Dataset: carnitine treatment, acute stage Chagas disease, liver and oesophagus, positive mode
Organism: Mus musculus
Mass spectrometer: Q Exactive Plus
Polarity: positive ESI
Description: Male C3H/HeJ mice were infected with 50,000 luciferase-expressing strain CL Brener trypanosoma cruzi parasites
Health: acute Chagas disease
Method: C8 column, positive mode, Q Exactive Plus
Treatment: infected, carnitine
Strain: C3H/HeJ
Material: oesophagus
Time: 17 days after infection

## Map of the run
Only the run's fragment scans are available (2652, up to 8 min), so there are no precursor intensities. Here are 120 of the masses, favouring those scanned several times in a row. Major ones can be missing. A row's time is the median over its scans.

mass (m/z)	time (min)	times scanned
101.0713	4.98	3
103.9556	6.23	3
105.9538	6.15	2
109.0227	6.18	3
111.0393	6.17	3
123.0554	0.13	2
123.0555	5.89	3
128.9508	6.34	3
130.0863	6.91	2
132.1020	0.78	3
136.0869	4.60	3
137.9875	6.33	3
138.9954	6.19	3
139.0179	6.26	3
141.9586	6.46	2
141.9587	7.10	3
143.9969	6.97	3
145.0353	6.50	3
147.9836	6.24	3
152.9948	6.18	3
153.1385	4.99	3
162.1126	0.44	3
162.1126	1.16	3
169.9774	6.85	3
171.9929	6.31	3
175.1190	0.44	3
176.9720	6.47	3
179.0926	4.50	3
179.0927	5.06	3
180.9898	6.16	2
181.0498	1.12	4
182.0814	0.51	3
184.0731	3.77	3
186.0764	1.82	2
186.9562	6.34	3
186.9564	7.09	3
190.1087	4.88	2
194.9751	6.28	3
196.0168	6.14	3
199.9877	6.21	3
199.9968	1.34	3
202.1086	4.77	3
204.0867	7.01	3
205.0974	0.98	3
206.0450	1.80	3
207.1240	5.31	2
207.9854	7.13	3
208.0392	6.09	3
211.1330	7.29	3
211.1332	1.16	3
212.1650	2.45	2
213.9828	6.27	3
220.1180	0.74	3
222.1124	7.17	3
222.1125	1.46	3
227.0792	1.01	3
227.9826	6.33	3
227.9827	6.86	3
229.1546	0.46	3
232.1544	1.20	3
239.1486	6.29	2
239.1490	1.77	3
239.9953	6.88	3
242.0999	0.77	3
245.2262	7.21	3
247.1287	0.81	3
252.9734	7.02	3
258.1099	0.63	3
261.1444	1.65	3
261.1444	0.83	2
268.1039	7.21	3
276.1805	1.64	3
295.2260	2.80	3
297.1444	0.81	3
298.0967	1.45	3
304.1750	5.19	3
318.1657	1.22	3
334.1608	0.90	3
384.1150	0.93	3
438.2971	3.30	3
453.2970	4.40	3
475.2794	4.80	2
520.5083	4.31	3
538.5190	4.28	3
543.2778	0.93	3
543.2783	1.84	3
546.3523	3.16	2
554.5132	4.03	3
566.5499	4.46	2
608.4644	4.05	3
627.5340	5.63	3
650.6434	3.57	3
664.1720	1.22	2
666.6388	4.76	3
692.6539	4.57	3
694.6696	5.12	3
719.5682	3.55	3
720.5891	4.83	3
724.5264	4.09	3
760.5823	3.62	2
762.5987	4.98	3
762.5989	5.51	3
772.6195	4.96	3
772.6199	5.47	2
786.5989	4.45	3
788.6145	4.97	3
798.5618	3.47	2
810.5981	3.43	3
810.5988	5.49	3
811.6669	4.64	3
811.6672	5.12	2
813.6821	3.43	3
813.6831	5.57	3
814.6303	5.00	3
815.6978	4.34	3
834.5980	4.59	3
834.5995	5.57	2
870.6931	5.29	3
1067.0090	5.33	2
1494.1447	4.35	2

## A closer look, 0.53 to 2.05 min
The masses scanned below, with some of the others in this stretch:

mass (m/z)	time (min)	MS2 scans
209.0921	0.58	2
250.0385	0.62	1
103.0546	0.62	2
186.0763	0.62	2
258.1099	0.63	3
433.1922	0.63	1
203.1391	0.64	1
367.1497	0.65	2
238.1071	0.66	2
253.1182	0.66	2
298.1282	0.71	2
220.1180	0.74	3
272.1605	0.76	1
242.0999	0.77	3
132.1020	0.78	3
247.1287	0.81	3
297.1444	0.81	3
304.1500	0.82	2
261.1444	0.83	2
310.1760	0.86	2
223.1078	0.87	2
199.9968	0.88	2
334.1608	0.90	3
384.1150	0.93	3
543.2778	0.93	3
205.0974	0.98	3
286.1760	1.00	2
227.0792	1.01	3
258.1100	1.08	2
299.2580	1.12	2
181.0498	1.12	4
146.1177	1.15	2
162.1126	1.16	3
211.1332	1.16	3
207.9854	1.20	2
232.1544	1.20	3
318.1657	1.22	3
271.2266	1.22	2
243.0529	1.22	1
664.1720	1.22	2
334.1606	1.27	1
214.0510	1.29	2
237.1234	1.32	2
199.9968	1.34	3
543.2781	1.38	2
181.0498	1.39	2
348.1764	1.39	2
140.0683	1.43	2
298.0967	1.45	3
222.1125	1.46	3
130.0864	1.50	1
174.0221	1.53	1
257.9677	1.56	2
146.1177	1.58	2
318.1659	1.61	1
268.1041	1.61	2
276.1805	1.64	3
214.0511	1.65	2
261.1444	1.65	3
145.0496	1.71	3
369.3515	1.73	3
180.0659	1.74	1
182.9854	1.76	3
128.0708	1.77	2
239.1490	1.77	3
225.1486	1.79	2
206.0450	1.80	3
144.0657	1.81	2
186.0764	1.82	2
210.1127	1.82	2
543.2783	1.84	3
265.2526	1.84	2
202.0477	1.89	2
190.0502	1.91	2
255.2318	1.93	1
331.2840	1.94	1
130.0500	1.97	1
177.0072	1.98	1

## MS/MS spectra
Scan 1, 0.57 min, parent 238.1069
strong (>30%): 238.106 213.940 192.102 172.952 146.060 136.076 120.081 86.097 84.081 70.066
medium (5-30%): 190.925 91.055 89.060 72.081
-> Ion C12H16NO4+, likely [M+H]+ of C12H15NO4; structure open. Likely class: Carboxylic acids and derivatives.
Peak assignments:
  70.066: C4H8N+
  72.081: C4H10N+
  84.081: C5H10N+
  86.097: C5H12N+
  89.060: C4H9O2+
  91.055: C7H7+
  120.081: C8H10N+
  136.076: C8H10NO+
  146.060: C9H8NO+ (C3H8O3 lost)
  192.102: C11H14NO2+ (CH2O2 lost)
  238.106: C12H16NO4+ (precursor)
Structure candidates for C12H15NO4 [M+H]+, most likely first:
  3-(4-hydroxyphenyl)-2-(propanoylamino)propanoic acid, CCC(=O)NC(Cc1ccc(O)cc1)C(=O)O, p=10%
  N-lactoyl-phenylalanine, CC(O)C(=O)NC(Cc1ccccc1)C(=O)O, p=4%
  none of these, p=86%

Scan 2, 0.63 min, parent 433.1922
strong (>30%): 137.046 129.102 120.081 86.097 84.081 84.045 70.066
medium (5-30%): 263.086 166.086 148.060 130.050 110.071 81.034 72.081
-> Ion C17H29N4O9+, likely [M+H]+ of C17H28N4O9; structure open.
Peak assignments:
  70.066: C4H8N+
  72.081: C4H10N+
  81.034: C5H5O+
  84.045: C4H6NO+
  84.081: C5H10N+
  86.097: C5H12N+
  110.071: C5H8N3+
  120.081: C8H10N+
  129.102: C6H13N2O+
  130.050: C5H8NO3+
  148.060: C5H10NO4+
  166.086: C9H12NO2+

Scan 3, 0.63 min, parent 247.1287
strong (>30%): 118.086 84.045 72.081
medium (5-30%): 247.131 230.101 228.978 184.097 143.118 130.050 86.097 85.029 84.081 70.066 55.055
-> Ion C10H19N2O5+, likely [M+H]+ of C10H18N2O5; structure open. Likely class: Carboxylic acids and derivatives.
Peak assignments:
  55.055: C4H7+
  70.066: C4H8N+
  72.081: C4H10N+
  84.045: C4H6NO+
  84.081: C5H10N+
  85.029: C4H5O2+
  86.097: C5H12N+
  118.086: C5H12NO2+
  130.050: C5H8NO3+
  143.118: C7H15N2O+
  184.097: C9H14NO3+ (CH5NO2 lost)
  247.131: C10H19N2O5+ (precursor)
Structure candidates for C10H18N2O5 [M+H]+, most likely first:
  gamma-glutamylvaline, CC(C)C(NC(=O)CCC(N)C(=O)O)C(=O)O, p=25%
  H-glu-val-oh, CC(C)C(NC(=O)C(N)CCC(=O)O)C(=O)O, p=7%
  Asp-Ile, CCC(C)C(NC(=O)C(N)CC(=O)O)C(=O)O, p=5%
  2-amino-5-[[(1S)-1-carboxybutyl]amino]-5-oxopentanoic acid, CCCC(NC(=O)CCC(N)C(=O)O)C(=O)O, p=4%
  none of these, p=59%

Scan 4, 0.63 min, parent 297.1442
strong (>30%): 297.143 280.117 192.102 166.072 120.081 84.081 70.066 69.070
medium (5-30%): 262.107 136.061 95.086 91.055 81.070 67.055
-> Best formula C14H20N2O5 as [M+H]+; not identified further.
Peak assignments:
  67.055: C5H7+
  69.070: C5H9+
  70.066: C4H8N+
  81.070: C6H9+
  84.081: C5H10N+
  91.055: C7H7+
  95.086: C7H11+
  120.081: C8H10N+
  136.061: C4H10NO4+
  166.072: C5H12NO5+
  192.102: C11H14NO2+
  262.107: C14H16NO4+ (H2O + NH3 lost)
  280.117: C14H18NO5+ (NH3 lost)
  297.143: C14H21N2O5+ (precursor)

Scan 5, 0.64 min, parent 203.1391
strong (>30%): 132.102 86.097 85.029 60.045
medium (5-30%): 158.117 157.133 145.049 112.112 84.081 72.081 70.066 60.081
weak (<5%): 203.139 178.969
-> Ion formula C9H19N2O3+; adduct and structure open.
Peak assignments:
  60.045: C2H6NO+
  60.081: C3H10N+
  70.066: C4H8N+
  72.081: C4H10N+
  84.081: C5H10N+
  85.029: C4H5O2+
  86.097: C5H12N+
  112.112: C7H14N+ (C2H5NO3 lost)
  132.102: C6H14NO2+ (C3H5NO lost)
  157.133: C8H17N2O+ (CH2O2 lost)
  158.117: C8H16NO2+ (CH3NO lost)
  203.139: C9H19N2O3+ (precursor)

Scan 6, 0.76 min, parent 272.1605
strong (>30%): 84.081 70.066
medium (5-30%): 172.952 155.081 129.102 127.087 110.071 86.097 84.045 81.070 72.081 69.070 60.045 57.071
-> Ion C12H22N3O4+, likely [M+H]+ of C12H21N3O4; structure open.
Peak assignments:
  57.071: C4H9+
  60.045: C2H6NO+
  69.070: C5H9+
  70.066: C4H8N+
  72.081: C4H10N+
  81.070: C6H9+
  84.045: C4H6NO+
  84.081: C5H10N+
  86.097: C5H12N+
  110.071: C5H8N3+
  127.087: C6H11N2O+
  129.102: C6H13N2O+
  155.081: C7H11N2O2+
Structure candidates for C12H21N3O4 [M+H]+, most likely first:
  Gly-Val-Pro, CC(C)C(NC(=O)CN)C(=O)N1CCCC1C(=O)O, p=26%
  none of these, p=74%

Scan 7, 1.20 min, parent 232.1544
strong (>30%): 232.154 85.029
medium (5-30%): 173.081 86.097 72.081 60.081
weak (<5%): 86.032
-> [M+H]+ of CAR 4:0, C11H21NO4; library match, given at the level the spectrum supports. Branching and the place of the chain on the backbone are not determined.
Peak assignments:
  60.081: C3H10N+
  85.029: C4H5O2+
  173.081: C8H13O4+ (C3H9N lost)
  232.154: C11H22NO4+ (precursor)

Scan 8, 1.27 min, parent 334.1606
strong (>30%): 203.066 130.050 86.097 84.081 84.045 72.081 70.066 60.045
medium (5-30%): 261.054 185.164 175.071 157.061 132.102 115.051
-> Ion C13H24N3O7+, likely [M+H]+ of C13H23N3O7; structure open.
Peak assignments:
  60.045: C2H6NO+
  70.066: C4H8N+
  72.081: C4H10N+
  84.045: C4H6NO+
  84.081: C5H10N+
  86.097: C5H12N+
  115.051: C4H7N2O2+
  130.050: C5H8NO3+
  132.102: C6H14NO2+
  157.061: C6H9N2O3+
  175.071: C6H11N2O4+
  185.164: C10H21N2O+
  203.066: C7H11N2O5+

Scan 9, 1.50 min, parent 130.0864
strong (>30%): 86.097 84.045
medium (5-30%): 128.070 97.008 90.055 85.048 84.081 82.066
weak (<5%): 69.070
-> Ion formula C6H12NO2+; adduct and structure open.
Peak assignments:
  69.070: C5H9+ (CH3NO2 lost)
  82.066: C5H8N+ (CH4O2 lost)
  84.045: C4H6NO+ (C2H6O lost)
  84.081: C5H10N+ (CH2O2 lost)
  86.097: C5H12N+ (CO2 lost)
  90.055: C3H8NO2+ (C3H4 lost)

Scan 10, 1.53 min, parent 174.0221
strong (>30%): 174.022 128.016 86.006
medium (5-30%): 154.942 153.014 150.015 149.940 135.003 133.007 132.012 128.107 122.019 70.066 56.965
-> Ion formula C6H8NO3S+; adduct and structure open.
Peak assignments:
  70.066: C4H8N+
  86.006: C3H4NS+ (C3H4O3 lost)
  128.016: C5H6NOS+ (CH2O2 lost)
  132.012: C4H6NO2S+ (C2H2O lost)
  174.022: C6H8NO3S+ (precursor)
Structure candidates for C6H7NO3S [M+H]+, most likely first:
  7-oxo-4-thia-1-azabicyclo[3.2.0]heptane-2-carboxylic acid, O=C(O)C1CSC2CC(=O)N21, p=17%
  CC(=O)C1=NC(C(=O)O)CS1 (in silico), p=16%
  7-oxo-4-thia-1-azabicyclo[3.2.0]heptane-3-carboxylic acid, O=C(O)C1CN2C(=O)CC2S1, p=4%
  none of these, p=63%

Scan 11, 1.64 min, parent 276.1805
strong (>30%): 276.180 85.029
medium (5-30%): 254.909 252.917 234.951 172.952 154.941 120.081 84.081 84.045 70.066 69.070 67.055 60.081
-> Level 3: CAR 6:0;O | C13H25NO5 | [M+H]+.
Peak assignments:
  60.081: C3H10N+
  67.055: C5H7+
  69.070: C5H9+
  70.066: C4H8N+
  84.045: C4H6NO+
  84.081: C5H10N+
  85.029: C4H5O2+
  120.081: C8H10N+
  276.180: C13H26NO5+ (precursor)

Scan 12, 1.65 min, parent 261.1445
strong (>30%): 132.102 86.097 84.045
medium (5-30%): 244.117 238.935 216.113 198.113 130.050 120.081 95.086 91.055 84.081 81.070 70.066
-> C11H20N2O5, [M+H]+: gamma-Glutamylleucine or an isomer (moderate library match). CC(C)CC(NC(=O)CCC(N)C(=O)O)C(=O)O.
Peak assignments:
  84.045: C4H6NO+
  86.097: C5H12N+
  130.050: C5H8NO3+
  132.102: C6H14NO2+
  198.113: C10H16NO3+ (CH5NO2 lost)

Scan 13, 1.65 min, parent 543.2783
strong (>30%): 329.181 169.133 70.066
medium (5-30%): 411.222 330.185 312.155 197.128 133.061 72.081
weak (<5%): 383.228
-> Ion C23H39N6O9+, likely [M+H]+ of C23H38N6O9; structure open. Likely class: Polypeptides.
Peak assignments:
  70.066: C4H8N+
  72.081: C4H10N+
  133.061: C4H9N2O3+
  169.133: C9H17N2O+
  197.128: C10H17N2O2+
Structure candidates for C23H38N6O9 [M+H]+, most likely first:
  CC(C)C(N)C(=O)NC(CC(=O)O)C(=O)N1CCCC1C(=O)NC(C(=O)NC(CC(N)=O)C(=O)O)C(C)C (in silico), p=20%
  none of these, p=80%

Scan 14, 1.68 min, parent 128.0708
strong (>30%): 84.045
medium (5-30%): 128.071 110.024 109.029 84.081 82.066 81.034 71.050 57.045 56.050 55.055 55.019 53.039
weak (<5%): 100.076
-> Ion formula C6H10NO2+; adduct and structure open.
Peak assignments:
  53.039: C4H5+ (C2H5NO2 lost)
  55.019: C3H3O+ (C3H7NO lost)
  55.055: C4H7+ (C2H3NO2 lost)
  56.050: C3H6N+ (C3H4O2 lost)
  71.050: C4H7O+ (C2H3NO lost)
  81.034: C5H5O+ (CH5NO lost)
  82.066: C5H8N+ (CH2O2 lost)
  84.045: C4H6NO+ (C2H4O lost)
  84.081: C5H10N+ (CO2 lost)
  100.076: C5H10NO+ (CO lost)
  128.071: C6H10NO2+ (precursor)

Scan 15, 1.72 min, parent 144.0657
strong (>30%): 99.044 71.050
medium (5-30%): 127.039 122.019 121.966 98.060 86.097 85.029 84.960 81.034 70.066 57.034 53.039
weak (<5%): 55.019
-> Ion formula C6H10NO3+; adduct and structure open.
Peak assignments:
  53.039: C4H5+ (C2H5NO3 lost)
  55.019: C3H3O+ (C3H7NO2 lost)
  57.034: C3H5O+ (C3H5NO2 lost)
  71.050: C4H7O+ (C2H3NO2 lost)
  81.034: C5H5O+ (CH5NO2 lost)
  85.029: C4H5O2+ (C2H5NO lost)
  99.044: C5H7O2+ (CH3NO lost)
  127.039: C6H7O3+ (NH3 lost)
Structure candidates for C6H6O3 [M+NH4]+, most likely first:
  3-hydroxy-5-methylfuran-2-carbaldehyde, Cc1cc(O)c(C=O)o1, p=8%
  2-methyl-5-methylenefuran-3,4-dione, C=C1OC(C)C(=O)C1=O, p=7%
  none of these, p=85%

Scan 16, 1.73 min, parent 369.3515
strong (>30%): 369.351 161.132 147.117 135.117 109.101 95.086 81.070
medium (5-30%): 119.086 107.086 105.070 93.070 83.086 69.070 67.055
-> The ion is best explained as C27H45+.
Peak assignments:
  67.055: C5H7+
  69.070: C5H9+
  81.070: C6H9+
  83.086: C6H11+
  93.070: C7H9+
  95.086: C7H11+
  105.070: C8H9+
  107.086: C8H11+
  109.101: C8H13+
  119.086: C9H11+
  135.117: C10H15+
  147.117: C11H15+
  161.132: C12H17+
  369.351: C27H45+ (precursor)

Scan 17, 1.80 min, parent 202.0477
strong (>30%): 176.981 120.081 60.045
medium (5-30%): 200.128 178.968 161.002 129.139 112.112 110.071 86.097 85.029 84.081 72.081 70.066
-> Best ion formula, uncertain: C9H9NNaO3+. This ion alone may not settle the call. Much of the strong signal is not assigned to this ion.

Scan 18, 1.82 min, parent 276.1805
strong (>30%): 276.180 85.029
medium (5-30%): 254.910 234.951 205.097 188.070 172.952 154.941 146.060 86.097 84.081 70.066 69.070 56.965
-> Level 3: CAR 6:0;O | C13H25NO5 | [M+H]+.
Peak assignments:
  69.070: C5H9+
  70.066: C4H8N+
  84.081: C5H10N+
  85.029: C4H5O2+
  86.097: C5H12N+
  146.060: C9H8NO+
  276.180: C13H26NO5+ (precursor)

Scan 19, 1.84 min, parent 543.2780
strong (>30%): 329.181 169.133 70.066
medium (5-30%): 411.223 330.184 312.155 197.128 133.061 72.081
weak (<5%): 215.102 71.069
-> Ion C23H39N6O9+, likely [M+H]+ of C23H38N6O9; structure open. Likely class: Polypeptides.
Peak assignments:
  70.066: C4H8N+
  72.081: C4H10N+
  133.061: C4H9N2O3+
  169.133: C9H17N2O+
  197.128: C10H17N2O2+
  215.102: C9H15N2O4+
  411.223: C19H31N4O6+
Structure candidates for C23H38N6O9 [M+H]+, most likely first:
  CC(C)C(N)C(=O)NC(CC(=O)O)C(=O)N1CCCC1C(=O)NC(C(=O)NC(CC(N)=O)C(=O)O)C(C)C (in silico), p=20%
  none of these, p=80%

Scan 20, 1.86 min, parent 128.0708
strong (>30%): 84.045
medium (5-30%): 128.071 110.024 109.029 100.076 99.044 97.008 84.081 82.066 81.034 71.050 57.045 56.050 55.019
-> Ion formula C6H10NO2+; adduct and structure open.
Peak assignments:
  55.019: C3H3O+ (C3H7NO lost)
  56.050: C3H6N+ (C3H4O2 lost)
  71.050: C4H7O+ (C2H3NO lost)
  81.034: C5H5O+ (CH5NO lost)
  82.066: C5H8N+ (CH2O2 lost)
  84.045: C4H6NO+ (C2H4O lost)
  84.081: C5H10N+ (CO2 lost)
  99.044: C5H7O2+ (CH3N lost)
  100.076: C5H10NO+ (CO lost)
  128.071: C6H10NO2+ (precursor)

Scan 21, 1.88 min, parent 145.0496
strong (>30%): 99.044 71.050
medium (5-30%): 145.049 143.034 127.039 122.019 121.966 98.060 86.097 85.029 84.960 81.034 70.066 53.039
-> Ion formula C6H9O4+; adduct and structure open.
Peak assignments:
  53.039: C4H5+ (C2H4O4 lost)
  71.050: C4H7O+ (C2H2O3 lost)
  81.034: C5H5O+ (CH2O2 + H2O lost)
  85.029: C4H5O2+ (C2H4O2 lost)
  99.044: C5H7O2+ (CH2O2 lost)
  127.039: C6H7O3+ (H2O lost)
  145.049: C6H9O4+ (precursor)

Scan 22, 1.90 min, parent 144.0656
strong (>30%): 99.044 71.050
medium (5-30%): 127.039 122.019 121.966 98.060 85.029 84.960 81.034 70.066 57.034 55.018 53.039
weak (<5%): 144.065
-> Ion formula C6H10NO3+; adduct and structure open.
Peak assignments:
  53.039: C4H5+ (C2H5NO3 lost)
  55.018: C3H3O+ (C3H7NO2 lost)
  57.034: C3H5O+ (C3H5NO2 lost)
  71.050: C4H7O+ (C2H3NO2 lost)
  81.034: C5H5O+ (CH5NO2 lost)
  85.029: C4H5O2+ (C2H5NO lost)
  99.044: C5H7O2+ (CH3NO lost)
  127.039: C6H7O3+ (NH3 lost)
  144.065: C6H10NO3+ (precursor)
Structure candidates for C6H6O3 [M+NH4]+, most likely first:
  3-hydroxy-5-methylfuran-2-carbaldehyde, Cc1cc(O)c(C=O)o1, p=8%
  2-methyl-5-methylenefuran-3,4-dione, C=C1OC(C)C(=O)C1=O, p=7%
  none of these, p=85%

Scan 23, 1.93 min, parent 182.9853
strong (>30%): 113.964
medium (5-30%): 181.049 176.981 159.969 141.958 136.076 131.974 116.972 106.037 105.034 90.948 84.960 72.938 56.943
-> Reads as iron adduct ion (FeC5H7N2O2+).

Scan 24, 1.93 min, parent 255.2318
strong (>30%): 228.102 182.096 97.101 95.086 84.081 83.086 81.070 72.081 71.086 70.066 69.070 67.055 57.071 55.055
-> Small ions: 97.101 C7H13+, 95.086 C7H11+, 83.086 C6H11+, 81.070 C6H9+, 71.086 C5H11+, 69.070 C5H9+, 67.055 C5H7+, 57.071 C4H9+, 55.055 C4H7+. No confident formula. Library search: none.

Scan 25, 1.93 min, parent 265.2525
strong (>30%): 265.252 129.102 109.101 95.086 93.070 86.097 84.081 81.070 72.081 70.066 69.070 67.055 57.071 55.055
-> Small ions: 109.101 C8H13+, 95.086 C7H11+, 93.070 C7H9+, 81.070 C6H9+, 69.070 C5H9+, 67.055 C5H7+, 57.071 C4H9+, 55.055 C4H7+. No confident formula. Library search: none.

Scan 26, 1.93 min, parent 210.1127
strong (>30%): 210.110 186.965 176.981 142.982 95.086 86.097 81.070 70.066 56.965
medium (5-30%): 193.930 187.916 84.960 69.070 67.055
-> Best ion formula, uncertain: C11H16NO3+. This scan alone may not settle the call.
Peak assignments:
  67.055: C5H7+
  69.070: C5H9+
  70.066: C4H8N+
  81.070: C6H9+
  86.097: C5H12N+
  95.086: C7H11+

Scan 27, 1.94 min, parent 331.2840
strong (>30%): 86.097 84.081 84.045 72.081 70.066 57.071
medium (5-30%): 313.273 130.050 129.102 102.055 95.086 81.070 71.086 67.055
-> Small ions: 130.050 C5H8NO3+, 102.055 C4H8NO2+, 95.086 C7H11+, 86.097 C5H12N+, 84.081 C5H10N+, 84.045 C4H6NO+, 81.070 C6H9+, 72.081 C4H10N+, 71.086 C5H11+, 70.066 C4H8N+, 67.055 C5H7+, 57.071 C4H9+. Commonly read as 86.097 (leucine or isoleucine immonium), 84.081 (lysine or pipecolate immonium), 84.045 (glutamate or glutamine fragment), though other structures fit. No confident formula. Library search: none.

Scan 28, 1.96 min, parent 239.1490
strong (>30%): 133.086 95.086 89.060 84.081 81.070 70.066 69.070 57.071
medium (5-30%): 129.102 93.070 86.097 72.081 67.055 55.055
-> Small ions: 89.060 C4H9O2+, 86.097 C5H12N+, 84.081 C5H10N+, 72.081 C4H10N+, 70.066 C4H8N+, 69.070 C5H9+, 57.071 C4H9+, 55.055 C4H7+. Commonly read as 89.060 (polyethylene glycol unit), 86.097 (leucine or isoleucine immonium), 84.081 (lysine or pipecolate immonium), though other structures fit. No confident formula. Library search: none.

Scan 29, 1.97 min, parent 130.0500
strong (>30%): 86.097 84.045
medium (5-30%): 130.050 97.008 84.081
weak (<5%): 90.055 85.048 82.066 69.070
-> Likely Pyroglutamic acid, O=C1CCC(C(=O)O)N1 or a close isomer (C5H7NO3, [M+H]+). Likely class: Carboxylic acids and derivatives.
Peak assignments:
  84.045: C4H6NO+ (CH2O2 lost)
  130.050: C5H8NO3+ (precursor)
Structure candidates for C5H7NO3 [M+H]+, most likely first:
  Pyroglutamic acid, O=C1CCC(C(=O)O)N1, p=39%
  4-hydroxy-2,3-dihydro-1H-pyrrole-2-carboxylic acid, O=C(O)C1CC(O)=CN1, p=3%
  none of these, p=58%

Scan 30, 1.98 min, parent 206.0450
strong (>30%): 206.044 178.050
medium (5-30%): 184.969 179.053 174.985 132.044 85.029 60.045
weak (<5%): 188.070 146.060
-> Ion C10H8NO4+, likely [M+H]+ of C10H7NO4; structure open.
Peak assignments:
  85.029: C4H5O2+
  132.044: C8H6NO+ (C2H2O3 lost)
  178.050: C9H8NO3+ (CO lost)
  206.044: C10H8NO4+ (precursor)
Structure candidates for C10H7NO4 [M+H]+, most likely first:
  xanthurenic acid, O=C(O)c1cc(O)c2cccc(O)c2n1, p=49%
  6-hydroxykynurenic acid, O=C(O)c1cc(=O)c2cc(O)ccc2[nH]1, p=4%
  none of these, p=47%

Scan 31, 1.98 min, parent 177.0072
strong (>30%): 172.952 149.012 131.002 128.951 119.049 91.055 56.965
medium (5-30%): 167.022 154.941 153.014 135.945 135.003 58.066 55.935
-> Reads as iron adduct ion (FeC2H9N4O2+).

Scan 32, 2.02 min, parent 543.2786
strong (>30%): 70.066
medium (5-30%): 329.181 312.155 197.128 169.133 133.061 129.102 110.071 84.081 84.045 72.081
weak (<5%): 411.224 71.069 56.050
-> Ion C23H39N6O9+, likely [M+H]+ of C23H38N6O9; structure open. Likely class: Polypeptides.
Peak assignments:
  56.050: C3H6N+
  70.066: C4H8N+
  72.081: C4H10N+
  84.045: C4H6NO+
  84.081: C5H10N+
  110.071: C5H8N3+
  129.102: C6H13N2O+
  133.061: C4H9N2O3+
  169.133: C9H17N2O+
  197.128: C10H17N2O2+
  411.224: C19H31N4O6+
Structure candidates for C23H38N6O9 [M+H]+, most likely first:
  CC(C)C(N)C(=O)NC(CC(=O)O)C(=O)N1CCCC1C(=O)NC(C(=O)NC(CC(N)=O)C(=O)O)C(C)C (in silico), p=15%
  none of these, p=85%

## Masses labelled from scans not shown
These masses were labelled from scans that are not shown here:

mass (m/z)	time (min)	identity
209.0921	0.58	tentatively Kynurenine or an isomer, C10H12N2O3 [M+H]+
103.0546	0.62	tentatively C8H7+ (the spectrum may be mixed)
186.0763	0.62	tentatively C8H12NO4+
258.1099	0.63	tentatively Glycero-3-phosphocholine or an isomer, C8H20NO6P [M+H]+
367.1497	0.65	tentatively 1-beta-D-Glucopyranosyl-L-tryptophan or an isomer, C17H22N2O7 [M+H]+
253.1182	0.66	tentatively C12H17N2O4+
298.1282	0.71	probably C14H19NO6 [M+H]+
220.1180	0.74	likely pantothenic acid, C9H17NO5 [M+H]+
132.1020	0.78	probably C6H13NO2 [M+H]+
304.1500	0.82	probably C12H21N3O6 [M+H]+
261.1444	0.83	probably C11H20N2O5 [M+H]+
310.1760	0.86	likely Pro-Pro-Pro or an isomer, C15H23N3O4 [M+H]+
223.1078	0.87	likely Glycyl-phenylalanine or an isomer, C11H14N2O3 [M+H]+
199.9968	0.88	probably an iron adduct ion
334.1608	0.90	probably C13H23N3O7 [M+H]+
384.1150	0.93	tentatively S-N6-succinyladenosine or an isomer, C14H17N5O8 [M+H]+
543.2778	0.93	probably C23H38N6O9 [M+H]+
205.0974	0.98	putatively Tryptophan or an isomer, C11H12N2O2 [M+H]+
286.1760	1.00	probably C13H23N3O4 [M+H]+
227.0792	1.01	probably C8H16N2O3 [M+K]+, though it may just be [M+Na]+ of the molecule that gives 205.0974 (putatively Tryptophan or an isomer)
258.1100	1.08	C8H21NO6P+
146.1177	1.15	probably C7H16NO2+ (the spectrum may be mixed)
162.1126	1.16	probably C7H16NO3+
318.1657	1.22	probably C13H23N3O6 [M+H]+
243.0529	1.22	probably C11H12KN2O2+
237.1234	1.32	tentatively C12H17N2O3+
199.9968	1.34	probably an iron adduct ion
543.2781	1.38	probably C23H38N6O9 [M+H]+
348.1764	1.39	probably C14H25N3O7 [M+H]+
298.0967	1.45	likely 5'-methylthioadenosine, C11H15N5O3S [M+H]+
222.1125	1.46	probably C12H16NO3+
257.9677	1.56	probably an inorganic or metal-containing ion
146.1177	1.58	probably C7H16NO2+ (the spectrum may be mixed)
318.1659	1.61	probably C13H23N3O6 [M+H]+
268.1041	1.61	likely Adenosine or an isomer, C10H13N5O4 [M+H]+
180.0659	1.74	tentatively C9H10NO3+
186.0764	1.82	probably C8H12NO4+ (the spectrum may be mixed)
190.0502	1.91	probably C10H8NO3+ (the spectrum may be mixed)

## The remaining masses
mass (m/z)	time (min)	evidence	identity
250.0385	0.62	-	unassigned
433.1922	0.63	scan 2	probably C17H28N4O9 [M+H]+
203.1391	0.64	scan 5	C9H19N2O3+
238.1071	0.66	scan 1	probably C12H15NO4 [M+H]+
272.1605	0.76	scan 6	probably C12H21N3O4 [M+H]+
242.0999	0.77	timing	probably [M+Na]+ of the molecule that gives 220.1180 (likely pantothenic acid)
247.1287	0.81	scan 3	probably C10H18N2O5 [M+H]+
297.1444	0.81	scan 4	probably C14H20N2O5 [M+H]+
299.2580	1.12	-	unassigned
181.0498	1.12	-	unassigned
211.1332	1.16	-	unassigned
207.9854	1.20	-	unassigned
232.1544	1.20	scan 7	putatively CAR 4:0, C11H21NO4 [M+H]+
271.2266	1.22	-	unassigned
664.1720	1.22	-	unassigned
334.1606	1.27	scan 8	probably C13H23N3O7 [M+H]+
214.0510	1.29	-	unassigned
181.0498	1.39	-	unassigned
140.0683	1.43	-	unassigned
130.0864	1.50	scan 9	C6H12NO2+
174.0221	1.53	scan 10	C6H8NO3S+
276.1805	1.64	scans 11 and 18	CAR 6:0;O, C13H25NO5 [M+H]+
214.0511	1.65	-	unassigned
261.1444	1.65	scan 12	tentatively gamma-Glutamylleucine or an isomer, C11H20N2O5 [M+H]+
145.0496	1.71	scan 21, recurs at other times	C6H9O4+ (perhaps background, or a peak's tail)
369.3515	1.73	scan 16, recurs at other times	C27H45+ (perhaps background, or a peak's tail)
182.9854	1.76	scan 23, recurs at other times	probably an iron adduct ion (perhaps background, or a peak's tail)
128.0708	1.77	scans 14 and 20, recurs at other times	C6H10NO2+ (perhaps background, or a peak's tail)
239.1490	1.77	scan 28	unassigned
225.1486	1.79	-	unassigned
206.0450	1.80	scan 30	probably C10H7NO4 [M+H]+
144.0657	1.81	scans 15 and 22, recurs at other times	C6H10NO3+ (perhaps background, or a peak's tail)
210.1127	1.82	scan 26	tentatively C11H16NO3+
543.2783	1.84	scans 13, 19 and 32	probably C23H38N6O9 [M+H]+
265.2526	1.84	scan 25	unassigned
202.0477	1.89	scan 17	tentatively C9H9NNaO3+ (the spectrum may be mixed)
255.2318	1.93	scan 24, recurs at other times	unassigned (perhaps background, or a peak's tail)
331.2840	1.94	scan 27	unassigned
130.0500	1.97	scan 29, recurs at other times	likely Pyroglutamic acid or an isomer, C5H7NO3 [M+H]+ (perhaps background, or a peak's tail)
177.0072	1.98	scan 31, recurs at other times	probably an iron adduct ion (perhaps background, or a peak's tail)

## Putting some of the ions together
- At 0.74 min, 2 masses probably come from one molecule, likely pantothenic acid (C9H17NO5): 220.1180 [M+H]+ and 242.0999 [M+Na]+.